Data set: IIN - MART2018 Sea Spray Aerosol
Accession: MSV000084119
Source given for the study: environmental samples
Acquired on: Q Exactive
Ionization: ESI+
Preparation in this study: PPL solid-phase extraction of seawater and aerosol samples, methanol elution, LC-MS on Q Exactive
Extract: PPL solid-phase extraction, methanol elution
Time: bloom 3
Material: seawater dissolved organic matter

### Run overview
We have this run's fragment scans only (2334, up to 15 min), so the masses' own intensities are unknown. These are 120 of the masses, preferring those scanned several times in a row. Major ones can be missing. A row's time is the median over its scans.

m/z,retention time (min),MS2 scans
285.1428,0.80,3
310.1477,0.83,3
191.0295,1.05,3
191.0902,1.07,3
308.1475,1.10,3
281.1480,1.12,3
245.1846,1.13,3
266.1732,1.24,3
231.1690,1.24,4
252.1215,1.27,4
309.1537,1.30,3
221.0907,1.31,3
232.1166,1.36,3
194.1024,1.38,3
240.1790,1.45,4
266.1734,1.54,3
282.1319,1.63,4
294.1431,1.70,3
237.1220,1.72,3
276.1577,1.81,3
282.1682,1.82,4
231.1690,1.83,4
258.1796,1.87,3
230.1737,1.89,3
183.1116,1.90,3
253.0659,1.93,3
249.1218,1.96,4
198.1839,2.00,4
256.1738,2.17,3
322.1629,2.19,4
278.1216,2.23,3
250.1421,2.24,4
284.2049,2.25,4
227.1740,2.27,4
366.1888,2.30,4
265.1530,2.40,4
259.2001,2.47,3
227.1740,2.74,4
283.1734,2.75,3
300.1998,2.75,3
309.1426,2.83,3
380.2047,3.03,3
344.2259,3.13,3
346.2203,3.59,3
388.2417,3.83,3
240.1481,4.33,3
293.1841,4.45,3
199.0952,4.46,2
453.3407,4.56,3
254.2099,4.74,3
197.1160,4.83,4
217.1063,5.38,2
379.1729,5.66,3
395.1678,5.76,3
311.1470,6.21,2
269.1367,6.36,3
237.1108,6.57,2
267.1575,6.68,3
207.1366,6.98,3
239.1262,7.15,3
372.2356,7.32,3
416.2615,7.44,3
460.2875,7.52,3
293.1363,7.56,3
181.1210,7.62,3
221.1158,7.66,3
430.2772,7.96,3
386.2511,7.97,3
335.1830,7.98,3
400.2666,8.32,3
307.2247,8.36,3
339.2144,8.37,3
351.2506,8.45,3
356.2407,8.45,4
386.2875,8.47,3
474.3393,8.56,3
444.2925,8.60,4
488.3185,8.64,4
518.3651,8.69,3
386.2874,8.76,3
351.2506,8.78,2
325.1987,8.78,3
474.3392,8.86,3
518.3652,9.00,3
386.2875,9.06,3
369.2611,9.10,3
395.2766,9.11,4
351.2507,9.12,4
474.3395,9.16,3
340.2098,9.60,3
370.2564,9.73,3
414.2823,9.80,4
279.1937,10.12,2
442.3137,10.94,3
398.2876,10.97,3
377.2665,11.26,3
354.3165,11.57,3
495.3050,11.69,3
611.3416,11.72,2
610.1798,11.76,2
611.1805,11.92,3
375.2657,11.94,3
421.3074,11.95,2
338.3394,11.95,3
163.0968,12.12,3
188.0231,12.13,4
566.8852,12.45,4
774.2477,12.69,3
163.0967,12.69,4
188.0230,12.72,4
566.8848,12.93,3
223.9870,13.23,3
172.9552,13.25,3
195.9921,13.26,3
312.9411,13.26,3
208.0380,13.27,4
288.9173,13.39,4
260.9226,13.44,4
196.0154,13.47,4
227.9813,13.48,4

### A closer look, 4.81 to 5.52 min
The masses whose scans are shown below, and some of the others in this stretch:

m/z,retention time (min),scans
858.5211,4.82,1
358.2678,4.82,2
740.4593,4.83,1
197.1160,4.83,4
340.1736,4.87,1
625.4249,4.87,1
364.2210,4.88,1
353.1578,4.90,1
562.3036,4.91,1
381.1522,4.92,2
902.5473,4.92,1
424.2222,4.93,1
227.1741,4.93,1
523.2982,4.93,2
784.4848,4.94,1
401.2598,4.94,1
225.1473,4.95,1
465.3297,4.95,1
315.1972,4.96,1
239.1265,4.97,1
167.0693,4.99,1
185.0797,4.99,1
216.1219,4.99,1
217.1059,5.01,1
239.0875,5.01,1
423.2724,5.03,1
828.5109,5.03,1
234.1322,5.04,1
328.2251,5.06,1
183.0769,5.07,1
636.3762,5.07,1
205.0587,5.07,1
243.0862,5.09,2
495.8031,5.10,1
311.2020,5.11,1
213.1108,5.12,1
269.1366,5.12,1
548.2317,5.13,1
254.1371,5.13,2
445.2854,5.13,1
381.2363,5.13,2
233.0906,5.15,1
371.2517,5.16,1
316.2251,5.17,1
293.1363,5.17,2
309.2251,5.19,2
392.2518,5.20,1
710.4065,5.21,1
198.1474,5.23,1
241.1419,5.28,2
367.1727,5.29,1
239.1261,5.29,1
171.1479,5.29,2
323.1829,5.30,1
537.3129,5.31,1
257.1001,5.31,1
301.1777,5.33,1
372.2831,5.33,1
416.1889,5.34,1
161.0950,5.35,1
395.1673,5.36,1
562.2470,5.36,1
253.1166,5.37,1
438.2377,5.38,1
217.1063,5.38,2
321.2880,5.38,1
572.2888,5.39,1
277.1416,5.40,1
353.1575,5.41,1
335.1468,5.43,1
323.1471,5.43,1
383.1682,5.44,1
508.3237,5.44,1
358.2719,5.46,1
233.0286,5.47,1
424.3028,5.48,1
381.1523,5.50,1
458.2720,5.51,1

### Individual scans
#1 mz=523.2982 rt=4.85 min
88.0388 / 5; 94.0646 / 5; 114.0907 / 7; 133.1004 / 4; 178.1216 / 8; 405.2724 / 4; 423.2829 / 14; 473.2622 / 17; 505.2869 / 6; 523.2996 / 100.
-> Best ion formula, uncertain: C27H43N2O8+.
Fragment ions:
  523.2996: C27H43N2O8+ precursor
  505.2869: C27H41N2O7+ loss of H2O
  473.2622: C26H37N2O6+
  423.2829: C23H39N2O5+
  405.2724: C23H37N2O4+
  178.1216: C11H16NO+
  133.1004: C10H13+
  114.0907: C6H12NO+
  94.0646: C6H8N+
  88.0388: C3H6NO2+

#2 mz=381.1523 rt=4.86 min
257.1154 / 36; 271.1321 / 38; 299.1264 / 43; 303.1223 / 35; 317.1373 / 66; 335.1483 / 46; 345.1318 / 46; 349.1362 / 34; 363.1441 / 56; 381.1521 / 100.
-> C19H25O8+; most likely C19H24O8 as [M+H]+. No structure assigned.
Fragment ions:
  381.1521: C19H25O8+ precursor
  345.1318: C19H21O6+ loss of 2 H2O
  317.1373: C18H21O5+ loss of CH2O2 + H2O
  299.1264: C18H19O4+
  271.1321: C17H19O3+
  257.1154: C16H17O3+

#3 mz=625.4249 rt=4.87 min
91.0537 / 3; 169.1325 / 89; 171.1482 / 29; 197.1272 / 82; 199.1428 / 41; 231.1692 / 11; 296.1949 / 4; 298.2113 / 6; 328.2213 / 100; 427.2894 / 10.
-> Best ion formula, uncertain: C31H57N6O7+.
Fragment ions:
  427.2894: C21H39N4O5+
  328.2213: C16H30N3O4+
  298.2113: C15H28N3O3+
  231.1692: C11H23N2O3+
  199.1428: C10H19N2O2+
  197.1272: C10H17N2O2+
  171.1482: C9H19N2O+
  169.1325: C9H17N2O+

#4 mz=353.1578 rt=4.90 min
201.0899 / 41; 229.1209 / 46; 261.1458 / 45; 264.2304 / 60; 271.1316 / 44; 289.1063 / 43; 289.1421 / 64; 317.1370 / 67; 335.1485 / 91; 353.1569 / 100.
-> C18H25O7+; most likely C18H24O7 as [M+H]+. No structure assigned.
Fragment ions:
  353.1569: C18H25O7+ precursor
  317.1370: C18H21O5+ loss of 2 H2O
  289.1421: C17H21O4+ loss of CH2O2 + H2O
  271.1316: C17H19O3+
  229.1209: C15H17O2+
  201.0899: C13H13O2+

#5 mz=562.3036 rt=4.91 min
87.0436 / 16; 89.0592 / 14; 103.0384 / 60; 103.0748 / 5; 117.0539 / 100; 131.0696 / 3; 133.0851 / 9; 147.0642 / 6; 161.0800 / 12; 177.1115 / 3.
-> [M+NH4]+ of C23H44O14; best candidate, uncertain: COC(=O)COCCOCCOCCOCCOCCOCCOCCOCCOCCOCC(=O)O. Likely class: Carboxylic acids and derivatives.
Fragment ions:
  161.0800: C7H13O4+
  147.0642: C6H11O4+
  133.0851: C6H13O3+
  117.0539: C5H9O3+
  103.0748: C5H11O2+
  103.0384: C4H7O3+
  89.0592: C4H9O2+
  87.0436: C4H7O2+
Possible structures for C23H44O14 [M+NH4]+ (probability):
  COC(=O)COCCOCCOCCOCCOCCOCCOCCOCCOCCOCC(=O)O 62%
  none of these 38%

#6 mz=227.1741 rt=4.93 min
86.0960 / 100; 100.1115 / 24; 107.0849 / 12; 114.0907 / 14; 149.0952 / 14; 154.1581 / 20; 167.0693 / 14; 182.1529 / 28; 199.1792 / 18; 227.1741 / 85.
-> Ion formula C12H23N2O2+; adduct and structure open. Likely class: Carboxylic acids and derivatives.
Fragment ions:
  227.1741: C12H23N2O2+ precursor
  199.1792: C11H23N2O+ loss of CO
  182.1529: C11H20NO+ loss of CH3NO
  154.1581: C10H20N+ loss of C2H3NO2
  149.0952: C10H13O+
  114.0907: C6H12NO+
  107.0849: C8H11+
  100.1115: C6H14N+
  86.0960: C5H12N+

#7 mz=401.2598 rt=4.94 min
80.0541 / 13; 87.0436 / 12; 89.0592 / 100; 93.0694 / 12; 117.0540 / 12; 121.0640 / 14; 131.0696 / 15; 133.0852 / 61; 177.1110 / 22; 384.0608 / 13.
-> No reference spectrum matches. No confident formula. Small ions: 133.0852 C6H13O3+, 131.0696 C6H11O3+, 121.0640 C8H9O+, 117.0540 C5H9O3+, 93.0694 C7H9+, 89.0592 C4H9O2+, 87.0436 C4H7O2+.

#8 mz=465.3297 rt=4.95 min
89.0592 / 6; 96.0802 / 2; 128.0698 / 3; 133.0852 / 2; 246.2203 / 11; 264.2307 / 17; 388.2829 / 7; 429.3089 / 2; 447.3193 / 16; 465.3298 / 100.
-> Best ion formula, uncertain: C26H45N2O5+.
Fragment ions:
  465.3298: C26H45N2O5+ precursor
  447.3193: C26H43N2O4+ loss of H2O
  429.3089: C26H41N2O3+ loss of 2 H2O
  388.2829: C24H38NO3+ loss of C2H7NO2
  264.2307: C17H30NO+
  246.2203: C17H28N+
  128.0698: C6H10NO2+
  96.0802: C6H10N+

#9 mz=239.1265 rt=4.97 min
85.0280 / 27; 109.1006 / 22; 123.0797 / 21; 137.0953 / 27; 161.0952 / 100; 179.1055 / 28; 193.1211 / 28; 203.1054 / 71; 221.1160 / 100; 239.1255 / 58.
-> C13H19O4+; most likely C13H18O4 as [M+H]+. No structure assigned.
Fragment ions:
  239.1255: C13H19O4+ precursor
  221.1160: C13H17O3+ loss of H2O
  203.1054: C13H15O2+ loss of 2 H2O
  193.1211: C12H17O2+ loss of CH2O2
  179.1055: C11H15O2+ loss of C2H4O2
  161.0952: C11H13O+ loss of C2H6O3
  137.0953: C9H13O+
  123.0797: C8H11O+
  109.1006: C8H13+
  85.0280: C4H5O2+

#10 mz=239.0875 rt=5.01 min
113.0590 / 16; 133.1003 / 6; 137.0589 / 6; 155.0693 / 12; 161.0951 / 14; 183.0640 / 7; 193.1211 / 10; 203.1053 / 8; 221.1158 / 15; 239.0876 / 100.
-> C10H16NaO5+; most likely C10H16O5 as [M+Na]+. No structure assigned. Another ion of the same compound would help confirm this.
Fragment ions:
  239.0876: C10H16NaO5+ precursor
  183.0640: C9H11O4+
  155.0693: C8H11O3+ loss of C2H5NaO2
  137.0589: C8H9O2+
  113.0590: C6H9O2+

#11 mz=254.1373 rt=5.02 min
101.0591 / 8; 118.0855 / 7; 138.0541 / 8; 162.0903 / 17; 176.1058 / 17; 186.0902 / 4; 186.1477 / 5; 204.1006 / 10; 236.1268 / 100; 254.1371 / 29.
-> C13H20NO4+; most likely C13H19NO4 as [M+H]+. No structure assigned.
Fragment ions:
  254.1371: C13H20NO4+ precursor
  236.1268: C13H18NO3+ loss of H2O
  204.1006: C12H14NO2+
  186.0902: C12H12NO+
  176.1058: C11H14NO+ loss of C2H6O3
  162.0903: C10H12NO+ loss of C3H8O3
  138.0541: C7H8NO2+
  118.0855: C5H12NO2+
  101.0591: C5H9O2+

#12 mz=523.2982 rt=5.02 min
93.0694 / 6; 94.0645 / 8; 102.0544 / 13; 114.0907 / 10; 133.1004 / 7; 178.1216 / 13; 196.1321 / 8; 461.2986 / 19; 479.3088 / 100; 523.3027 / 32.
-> Best ion formula, uncertain: C27H43N2O8+. This scan alone may not settle the call.
Fragment ions:
  523.3027: C27H43N2O8+ precursor
  479.3088: C26H43N2O6+ loss of CO2
  461.2986: C26H41N2O5+ loss of CH2O3
  196.1321: C11H18NO2+
  178.1216: C11H16NO+
  133.1004: C10H13+
  114.0907: C6H12NO+
  102.0544: C4H8NO2+
  94.0645: C6H8N+
  93.0694: C7H9+

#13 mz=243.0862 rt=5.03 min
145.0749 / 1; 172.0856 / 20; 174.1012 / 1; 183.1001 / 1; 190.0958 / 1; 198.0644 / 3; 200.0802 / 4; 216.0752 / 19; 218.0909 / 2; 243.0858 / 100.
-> Neutral formula C12H10N4O2 ([M+H]+); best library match lumichrome, SMILES Cc1cc2nc3[nH]c(=O)[nH]c(=O)c3nc2cc1C. Compound class: Organoheterocyclic compounds > Pteridines and derivatives.
Fragment ions:
  243.0858: C12H11N4O2+ precursor
  216.0752: C11H10N3O2+ loss of HCN
  200.0802: C11H10N3O+ loss of HNCO
  198.0644: C11H8N3O+ loss of CH3NO
  172.0856: C10H10N3+ loss of C2HNO2

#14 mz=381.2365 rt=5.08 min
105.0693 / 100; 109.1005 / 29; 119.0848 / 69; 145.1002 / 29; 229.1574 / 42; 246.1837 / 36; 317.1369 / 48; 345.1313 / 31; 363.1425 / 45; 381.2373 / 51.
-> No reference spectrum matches. No confident formula. Small ions: 145.1002 C11H13+, 119.0848 C9H11+, 109.1005 C8H13+, 105.0693 C8H9+.

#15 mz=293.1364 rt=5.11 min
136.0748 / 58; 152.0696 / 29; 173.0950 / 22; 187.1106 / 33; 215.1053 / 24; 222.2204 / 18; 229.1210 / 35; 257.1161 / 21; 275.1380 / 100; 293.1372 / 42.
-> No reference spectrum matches. No confident formula. Neutral losses: 2 H2O to 257.1161, CH2O2 + H2O to 229.1210. Small ions: 136.0748 C8H10NO+.

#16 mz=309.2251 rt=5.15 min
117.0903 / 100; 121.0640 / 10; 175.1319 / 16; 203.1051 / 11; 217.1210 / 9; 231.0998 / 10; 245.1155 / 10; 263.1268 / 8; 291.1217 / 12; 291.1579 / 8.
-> C15H33O6+; most likely C15H32O6 as [M+H]+. No structure assigned.
Fragment ions:
  175.1319: C9H19O3+
  121.0640: C8H9O+
  117.0903: C6H13O2+
Possible structures for C15H32O6 [M+H]+ (probability):
  PPG (5), CC(O)COC(C)COC(C)COC(C)COC(C)CO 21%
  CC(O)COC(C)COCC(C)OCC(C)OCC(C)O 6%
  CC(O)COCC(C)OC(C)COCC(C)OC(C)CO 4%
  none of these 69%

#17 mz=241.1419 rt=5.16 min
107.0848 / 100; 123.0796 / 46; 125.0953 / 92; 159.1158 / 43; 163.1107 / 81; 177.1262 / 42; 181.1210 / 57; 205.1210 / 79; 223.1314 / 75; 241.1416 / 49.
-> C13H21O4+; most likely C13H20O4 as [M+H]+. No structure assigned.
Fragment ions:
  241.1416: C13H21O4+ precursor
  223.1314: C13H19O3+ loss of H2O
  205.1210: C13H17O2+ loss of 2 H2O
  181.1210: C11H17O2+ loss of C2H4O2
  177.1262: C12H17O+ loss of CH2O2 + H2O
  163.1107: C11H15O+ loss of C2H6O3
  159.1158: C12H15+
  125.0953: C8H13O+
  123.0796: C8H11O+
  107.0848: C8H11+

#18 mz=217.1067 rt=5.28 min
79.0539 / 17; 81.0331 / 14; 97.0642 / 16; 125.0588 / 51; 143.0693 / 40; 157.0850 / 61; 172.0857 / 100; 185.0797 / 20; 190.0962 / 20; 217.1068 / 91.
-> C10H17O5+; most likely C10H16O5 as [M+H]+. No structure assigned.
Fragment ions:
  217.1068: C10H17O5+ precursor
  185.0797: C9H13O4+ loss of CH4O
  157.0850: C8H13O3+ loss of C2H4O2
  143.0693: C7H11O3+ loss of C3H6O2
  125.0588: C7H9O2+ loss of C3H8O3
  97.0642: C6H9O+
  81.0331: C5H5O+
  79.0539: C6H7+

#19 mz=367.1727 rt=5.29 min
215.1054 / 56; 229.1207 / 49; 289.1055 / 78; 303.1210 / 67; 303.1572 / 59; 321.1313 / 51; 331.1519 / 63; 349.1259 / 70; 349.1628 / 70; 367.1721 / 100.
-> C19H27O7+; most likely C19H26O7 as [M+H]+. No structure assigned.
Fragment ions:
  367.1721: C19H27O7+ precursor
  349.1628: C19H25O6+ loss of H2O
  331.1519: C19H23O5+ loss of 2 H2O
  321.1313: C17H21O6+ loss of C2H6O
  303.1572: C18H23O4+ loss of CH2O2 + H2O
  303.1210: C17H19O5+
  289.1055: C16H17O5+
  229.1207: C15H17O2+
  215.1054: C14H15O2+

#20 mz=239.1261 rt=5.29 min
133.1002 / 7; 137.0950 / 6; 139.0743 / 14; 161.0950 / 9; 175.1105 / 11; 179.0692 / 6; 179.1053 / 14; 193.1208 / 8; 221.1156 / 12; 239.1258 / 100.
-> C13H19O4+; most likely C13H18O4 as [M+H]+. No structure assigned.
Fragment ions:
  239.1258: C13H19O4+ precursor
  221.1156: C13H17O3+ loss of H2O
  193.1208: C12H17O2+ loss of CH2O2
  179.1053: C11H15O2+ loss of C2H4O2
  179.0692: C10H11O3+ loss of C3H8O
  175.1105: C12H15O+ loss of CH2O2 + H2O
  161.0950: C11H13O+ loss of C2H6O3
  139.0743: C8H11O2+
  137.0950: C9H13O+
  133.1002: C10H13+

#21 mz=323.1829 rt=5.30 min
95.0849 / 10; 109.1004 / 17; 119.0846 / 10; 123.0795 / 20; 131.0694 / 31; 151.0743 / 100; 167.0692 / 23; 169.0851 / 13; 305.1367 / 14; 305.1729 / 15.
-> Ion formula C18H27O5+; adduct and structure open.
Fragment ions:
  305.1729: C18H25O4+ loss of H2O
  169.0851: C9H13O3+
  167.0692: C9H11O3+
  151.0743: C9H11O2+
  131.0694: C6H11O3+
  123.0795: C8H11O+
  119.0846: C9H11+
  109.1004: C8H13+
  95.0849: C7H11+

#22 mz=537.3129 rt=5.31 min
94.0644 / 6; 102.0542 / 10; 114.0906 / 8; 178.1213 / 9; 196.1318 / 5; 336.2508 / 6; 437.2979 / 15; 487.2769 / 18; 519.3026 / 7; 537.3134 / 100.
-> Ion formula C28H45N2O8+; adduct and structure open.
Fragment ions:
  537.3134: C28H45N2O8+ precursor
  519.3026: C28H43N2O7+ loss of H2O
  487.2769: C27H39N2O6+
  437.2979: C24H41N2O5+
  336.2508: C20H34NO3+
  196.1318: C11H18NO2+
  178.1213: C11H16NO+
  114.0906: C6H12NO+
  102.0542: C4H8NO2+
  94.0644: C6H8N+

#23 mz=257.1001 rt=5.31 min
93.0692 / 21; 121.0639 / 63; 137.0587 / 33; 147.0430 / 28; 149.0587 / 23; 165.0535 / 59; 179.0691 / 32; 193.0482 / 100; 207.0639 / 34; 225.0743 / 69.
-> C12H17O6+; most likely C12H16O6 as [M+H]+. No structure assigned.
Fragment ions:
  225.0743: C11H13O5+ loss of CH4O
  207.0639: C11H11O4+
  193.0482: C10H9O4+
  179.0691: C10H11O3+ loss of C2H6O3
  165.0535: C9H9O3+ loss of C3H8O3
  149.0587: C9H9O2+
  147.0430: C9H7O2+
  137.0587: C8H9O2+
  121.0639: C8H9O+
  93.0692: C7H9+

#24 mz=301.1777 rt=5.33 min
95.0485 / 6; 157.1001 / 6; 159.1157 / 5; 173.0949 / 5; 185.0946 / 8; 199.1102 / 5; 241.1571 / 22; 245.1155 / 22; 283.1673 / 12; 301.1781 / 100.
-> Ion formula C19H25O3+; adduct and structure open.
Fragment ions:
  301.1781: C19H25O3+ precursor
  283.1673: C19H23O2+ loss of H2O
  245.1155: C15H17O3+ loss of C4H8
  241.1571: C17H21O+ loss of C2H4O2
  199.1102: C14H15O+
  185.0946: C13H13O+
  173.0949: C12H13O+
  159.1157: C12H15+
  157.1001: C12H13+
  95.0485: C6H7O+

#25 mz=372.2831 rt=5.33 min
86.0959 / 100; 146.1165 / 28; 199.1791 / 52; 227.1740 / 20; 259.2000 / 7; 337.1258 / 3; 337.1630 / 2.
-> C19H38N3O4+; most likely C19H37N3O4 as [M+H]+. No structure assigned.
Fragment ions:
  259.2000: C13H27N2O3+
  227.1740: C12H23N2O2+
  199.1791: C11H23N2O+
  146.1165: C7H16NO2+
  86.0959: C5H12N+

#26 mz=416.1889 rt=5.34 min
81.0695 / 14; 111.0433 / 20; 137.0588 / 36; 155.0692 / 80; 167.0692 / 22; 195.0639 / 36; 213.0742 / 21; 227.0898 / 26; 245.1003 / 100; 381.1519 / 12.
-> C19H30NO9+; most likely C19H26O9 as [M+NH4]+. No structure assigned.
Fragment ions:
  381.1519: C19H25O8+ loss of H2O + NH3
  245.1003: C11H17O6+
  227.0898: C11H15O5+
  213.0742: C10H13O5+
  195.0639: C10H11O4+
  167.0692: C9H11O3+
  155.0692: C8H11O3+
  137.0588: C8H9O2+
  111.0433: C6H7O2+
  81.0695: C6H9+

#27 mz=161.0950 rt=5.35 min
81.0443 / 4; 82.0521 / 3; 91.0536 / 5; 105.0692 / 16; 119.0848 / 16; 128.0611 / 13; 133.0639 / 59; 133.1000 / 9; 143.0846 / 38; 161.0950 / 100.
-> Ion formula C11H13O+; adduct and structure open. Another ion of the same compound would help confirm this.
Fragment ions:
  161.0950: C11H13O+ precursor
  143.0846: C11H11+ loss of H2O
  133.1000: C10H13+ loss of CO
  133.0639: C9H9O+ loss of C2H4
  128.0611: C10H8+•
  119.0848: C9H11+ loss of C2H2O
  105.0692: C8H9+ loss of C3H4O
  91.0536: C7H7+ loss of C4H6O

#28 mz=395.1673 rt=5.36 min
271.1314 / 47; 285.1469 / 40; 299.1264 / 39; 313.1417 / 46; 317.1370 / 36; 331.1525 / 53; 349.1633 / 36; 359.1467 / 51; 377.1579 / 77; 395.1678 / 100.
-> C20H27O8+; most likely C20H26O8 as [M+H]+. No structure assigned. Likely class: Prenol lipids.
Fragment ions:
  395.1678: C20H27O8+ precursor
  377.1579: C20H25O7+ loss of H2O
  359.1467: C20H23O6+ loss of 2 H2O
  349.1633: C19H25O6+ loss of CH2O2
  331.1525: C19H23O5+ loss of CH2O2 + H2O
  317.1370: C18H21O5+ loss of C2H6O3
  313.1417: C19H21O4+
  299.1264: C18H19O4+
  285.1469: C18H21O3+
  271.1314: C17H19O3+

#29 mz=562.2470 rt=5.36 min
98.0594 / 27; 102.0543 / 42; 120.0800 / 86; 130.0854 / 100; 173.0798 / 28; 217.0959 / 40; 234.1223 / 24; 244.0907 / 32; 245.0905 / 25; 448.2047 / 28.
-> C26H36N5O9+; most likely C26H35N5O9 as [M+H]+. No structure assigned.
Fragment ions:
  448.2047: C22H30N3O7+
  245.0905: C13H13N2O3+
  244.0907: C9H14N3O5+
  234.1223: C12H16N3O2+
  217.0959: C12H13N2O2+
  173.0798: C8H13O4+
  130.0854: C6H12NO2+
  120.0800: C8H10N+
  102.0543: C4H8NO2+
  98.0594: C5H8NO+

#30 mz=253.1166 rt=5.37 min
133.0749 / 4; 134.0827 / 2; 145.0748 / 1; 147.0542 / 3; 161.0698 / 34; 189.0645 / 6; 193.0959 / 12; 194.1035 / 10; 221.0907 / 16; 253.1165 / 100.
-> C12H17N2O4+; most likely C12H16N2O4 as [M+H]+. No structure assigned.
Fragment ions:
  253.1165: C12H17N2O4+ precursor
  221.0907: C11H13N2O3+ loss of CH4O
  194.1035: C10H14N2O2+•
  193.0959: C10H13N2O2+ loss of C2H4O2
  189.0645: C10H9N2O2+
  161.0698: C9H9N2O+ loss of C3H8O3
  147.0542: C8H7N2O+
  133.0749: C8H9N2+
Possible structures for C12H16N2O4 [M+H]+ (probability):
  methyl 3-[5-(3-methoxy-3-oxopropyl)pyrazin-2-yl]propanoate, COC(=O)CCc1cnc(CCC(=O)OC)cn1 11%
  none of these 89%

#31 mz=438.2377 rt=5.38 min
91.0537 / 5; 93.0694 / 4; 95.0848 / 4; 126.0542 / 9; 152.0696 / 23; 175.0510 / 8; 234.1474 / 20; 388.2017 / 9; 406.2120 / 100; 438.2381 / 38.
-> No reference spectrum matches. Candidate ion formulas, none certain: C23H37NO5P+ 0.27. Neutral losses: CH4O to 406.2120. Small ions: 152.0696 C8H10NO2+, 126.0542 C6H8NO2+.

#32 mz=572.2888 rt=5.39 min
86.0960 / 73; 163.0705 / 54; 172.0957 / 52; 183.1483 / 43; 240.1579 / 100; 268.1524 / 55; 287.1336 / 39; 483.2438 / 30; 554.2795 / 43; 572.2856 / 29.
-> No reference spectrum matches. No confident formula. Neutral losses: H2O to 554.2795. Small ions: 172.0957 C8H14NO3+, 86.0960 C5H12N+.

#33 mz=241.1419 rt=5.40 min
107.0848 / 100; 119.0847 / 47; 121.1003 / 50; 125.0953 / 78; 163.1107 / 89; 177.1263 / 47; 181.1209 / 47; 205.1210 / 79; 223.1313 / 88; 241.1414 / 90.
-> C13H21O4+; most likely C13H20O4 as [M+H]+. No structure assigned.
Fragment ions:
  241.1414: C13H21O4+ precursor
  223.1313: C13H19O3+ loss of H2O
  205.1210: C13H17O2+ loss of 2 H2O
  181.1209: C11H17O2+ loss of C2H4O2
  177.1263: C12H17O+ loss of CH2O2 + H2O
  163.1107: C11H15O+ loss of C2H6O3
  125.0953: C8H13O+
  121.1003: C9H13+
  119.0847: C9H11+
  107.0848: C8H11+

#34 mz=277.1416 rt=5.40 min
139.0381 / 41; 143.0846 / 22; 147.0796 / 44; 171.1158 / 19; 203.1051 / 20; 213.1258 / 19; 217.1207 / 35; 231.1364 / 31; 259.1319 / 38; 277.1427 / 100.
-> Ion formula C16H21O4+; adduct and structure open.
Fragment ions:
  277.1427: C16H21O4+ precursor
  259.1319: C16H19O3+ loss of H2O
  231.1364: C15H19O2+ loss of CH2O2
  217.1207: C14H17O2+ loss of C2H4O2
  213.1258: C15H17O+ loss of CH2O2 + H2O
  203.1051: C13H15O2+ loss of C3H6O2
  171.1158: C13H15+
  147.0796: C10H11O+
  143.0846: C11H11+
  139.0381: C7H7O3+

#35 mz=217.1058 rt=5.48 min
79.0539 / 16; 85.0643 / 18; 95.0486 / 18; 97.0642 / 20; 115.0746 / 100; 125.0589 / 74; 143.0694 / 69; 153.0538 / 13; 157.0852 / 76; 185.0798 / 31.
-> C10H17O5+; most likely C10H16O5 as [M+H]+. No structure assigned.
Fragment ions:
  185.0798: C9H13O4+ loss of CH4O
  157.0852: C8H13O3+ loss of C2H4O2
  153.0538: C8H9O3+
  143.0694: C7H11O3+ loss of C3H6O2
  125.0589: C7H9O2+ loss of C3H8O3
  115.0746: C6H11O2+
  97.0642: C6H9O+
  95.0486: C6H7O+
  85.0643: C5H9O+
  79.0539: C6H7+

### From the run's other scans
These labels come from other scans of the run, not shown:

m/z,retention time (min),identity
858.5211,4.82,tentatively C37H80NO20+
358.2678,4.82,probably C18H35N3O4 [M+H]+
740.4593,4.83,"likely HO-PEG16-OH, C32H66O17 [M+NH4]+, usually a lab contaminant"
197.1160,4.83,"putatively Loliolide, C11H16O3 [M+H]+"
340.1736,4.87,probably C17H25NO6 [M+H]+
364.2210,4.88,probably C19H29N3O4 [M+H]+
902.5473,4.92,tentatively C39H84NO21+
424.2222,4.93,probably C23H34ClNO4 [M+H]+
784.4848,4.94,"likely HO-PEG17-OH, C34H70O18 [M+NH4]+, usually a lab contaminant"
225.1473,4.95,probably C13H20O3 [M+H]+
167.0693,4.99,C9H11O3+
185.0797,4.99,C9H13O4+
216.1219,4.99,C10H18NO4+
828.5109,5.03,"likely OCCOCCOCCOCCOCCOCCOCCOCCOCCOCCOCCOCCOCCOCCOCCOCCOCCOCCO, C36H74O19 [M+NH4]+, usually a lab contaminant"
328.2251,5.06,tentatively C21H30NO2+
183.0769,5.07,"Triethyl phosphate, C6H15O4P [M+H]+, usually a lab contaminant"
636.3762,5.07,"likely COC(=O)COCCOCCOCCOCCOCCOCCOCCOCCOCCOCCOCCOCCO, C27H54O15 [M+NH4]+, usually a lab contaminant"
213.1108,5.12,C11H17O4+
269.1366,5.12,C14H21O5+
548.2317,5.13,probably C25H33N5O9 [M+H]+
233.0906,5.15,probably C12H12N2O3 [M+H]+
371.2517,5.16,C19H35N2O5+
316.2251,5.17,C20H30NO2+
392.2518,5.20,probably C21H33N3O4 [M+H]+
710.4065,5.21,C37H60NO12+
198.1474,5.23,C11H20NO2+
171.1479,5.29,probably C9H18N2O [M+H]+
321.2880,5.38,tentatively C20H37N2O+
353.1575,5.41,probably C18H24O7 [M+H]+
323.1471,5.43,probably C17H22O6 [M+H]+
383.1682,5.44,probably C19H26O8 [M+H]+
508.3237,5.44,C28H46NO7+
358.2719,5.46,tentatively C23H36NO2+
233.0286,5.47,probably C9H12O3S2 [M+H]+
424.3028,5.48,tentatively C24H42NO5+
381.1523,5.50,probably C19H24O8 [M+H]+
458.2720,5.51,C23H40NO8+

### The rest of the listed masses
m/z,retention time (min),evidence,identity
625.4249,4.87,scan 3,tentatively C31H57N6O7+
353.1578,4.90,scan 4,probably C18H24O7 [M+H]+
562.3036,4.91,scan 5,"tentatively COC(=O)COCCOCCOCCOCCOCCOCCOCCOCCOCCOCC(=O)O, C23H44O14 [M+NH4]+, usually a lab contaminant"
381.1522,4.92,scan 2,probably C19H24O8 [M+H]+
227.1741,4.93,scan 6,C12H23N2O2+
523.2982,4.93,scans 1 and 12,tentatively C27H43N2O8+
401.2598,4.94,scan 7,unknown
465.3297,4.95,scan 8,tentatively C26H45N2O5+
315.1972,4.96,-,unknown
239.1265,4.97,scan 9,probably C13H18O4 [M+H]+
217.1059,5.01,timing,probably [M+H]+ of the molecule that gives 239.0875 (C10H16O5)
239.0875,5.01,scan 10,probably C10H16O5 [M+Na]+
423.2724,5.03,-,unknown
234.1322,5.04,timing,probably [M+NH4]+ of the molecule that gives 239.0875 (C10H16O5)
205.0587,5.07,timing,"probably [M+Na]+ of the molecule that gives 183.0769 (Triethyl phosphate), usually a lab contaminant"
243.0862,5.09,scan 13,"putatively lumichrome, C12H10N4O2 [M+H]+"
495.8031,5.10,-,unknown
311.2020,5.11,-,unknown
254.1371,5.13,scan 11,probably C13H19NO4 [M+H]+
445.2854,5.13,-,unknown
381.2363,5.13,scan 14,unknown
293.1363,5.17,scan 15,unknown
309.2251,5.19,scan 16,probably C15H32O6 [M+H]+
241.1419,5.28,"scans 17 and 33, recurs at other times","probably C13H20O4 [M+H]+ (perhaps background, or a peak's tail)"
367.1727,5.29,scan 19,probably C19H26O7 [M+H]+
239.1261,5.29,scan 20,probably C13H18O4 [M+H]+
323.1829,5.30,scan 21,C18H27O5+
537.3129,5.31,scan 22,C28H45N2O8+
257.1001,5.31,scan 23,probably C12H16O6 [M+H]+
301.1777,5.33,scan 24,C19H25O3+
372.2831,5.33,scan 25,probably C19H37N3O4 [M+H]+
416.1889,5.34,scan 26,probably C19H26O9 [M+NH4]+
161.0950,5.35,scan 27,probably C11H13O+
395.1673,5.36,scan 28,probably C20H26O8 [M+H]+
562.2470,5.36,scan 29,probably C26H35N5O9 [M+H]+
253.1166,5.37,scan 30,probably C12H16N2O4 [M+H]+
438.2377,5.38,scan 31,unknown
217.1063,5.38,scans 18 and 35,probably C10H16O5 [M+H]+
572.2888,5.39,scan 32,unknown
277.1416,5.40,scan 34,C16H21O4+
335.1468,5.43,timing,probably [M+H-H2O]+ of the molecule that gives 353.1575 (C18H24O7)

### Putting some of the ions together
- At 5.01 min, 3 masses probably come from one molecule, C10H16O5: 239.0875 [M+Na]+, 217.1059 [M+H]+ and 234.1322 [M+NH4]+.
- At 5.07 min, 2 masses probably come from one molecule, Triethyl phosphate (C6H15O4P), usually a lab contaminant: 183.0769 [M+H]+ and 205.0587 [M+Na]+.
- At 5.41 min, 2 masses probably come from one molecule, C18H24O7: 353.1575 [M+H]+ and 335.1468 [M+H-H2O]+.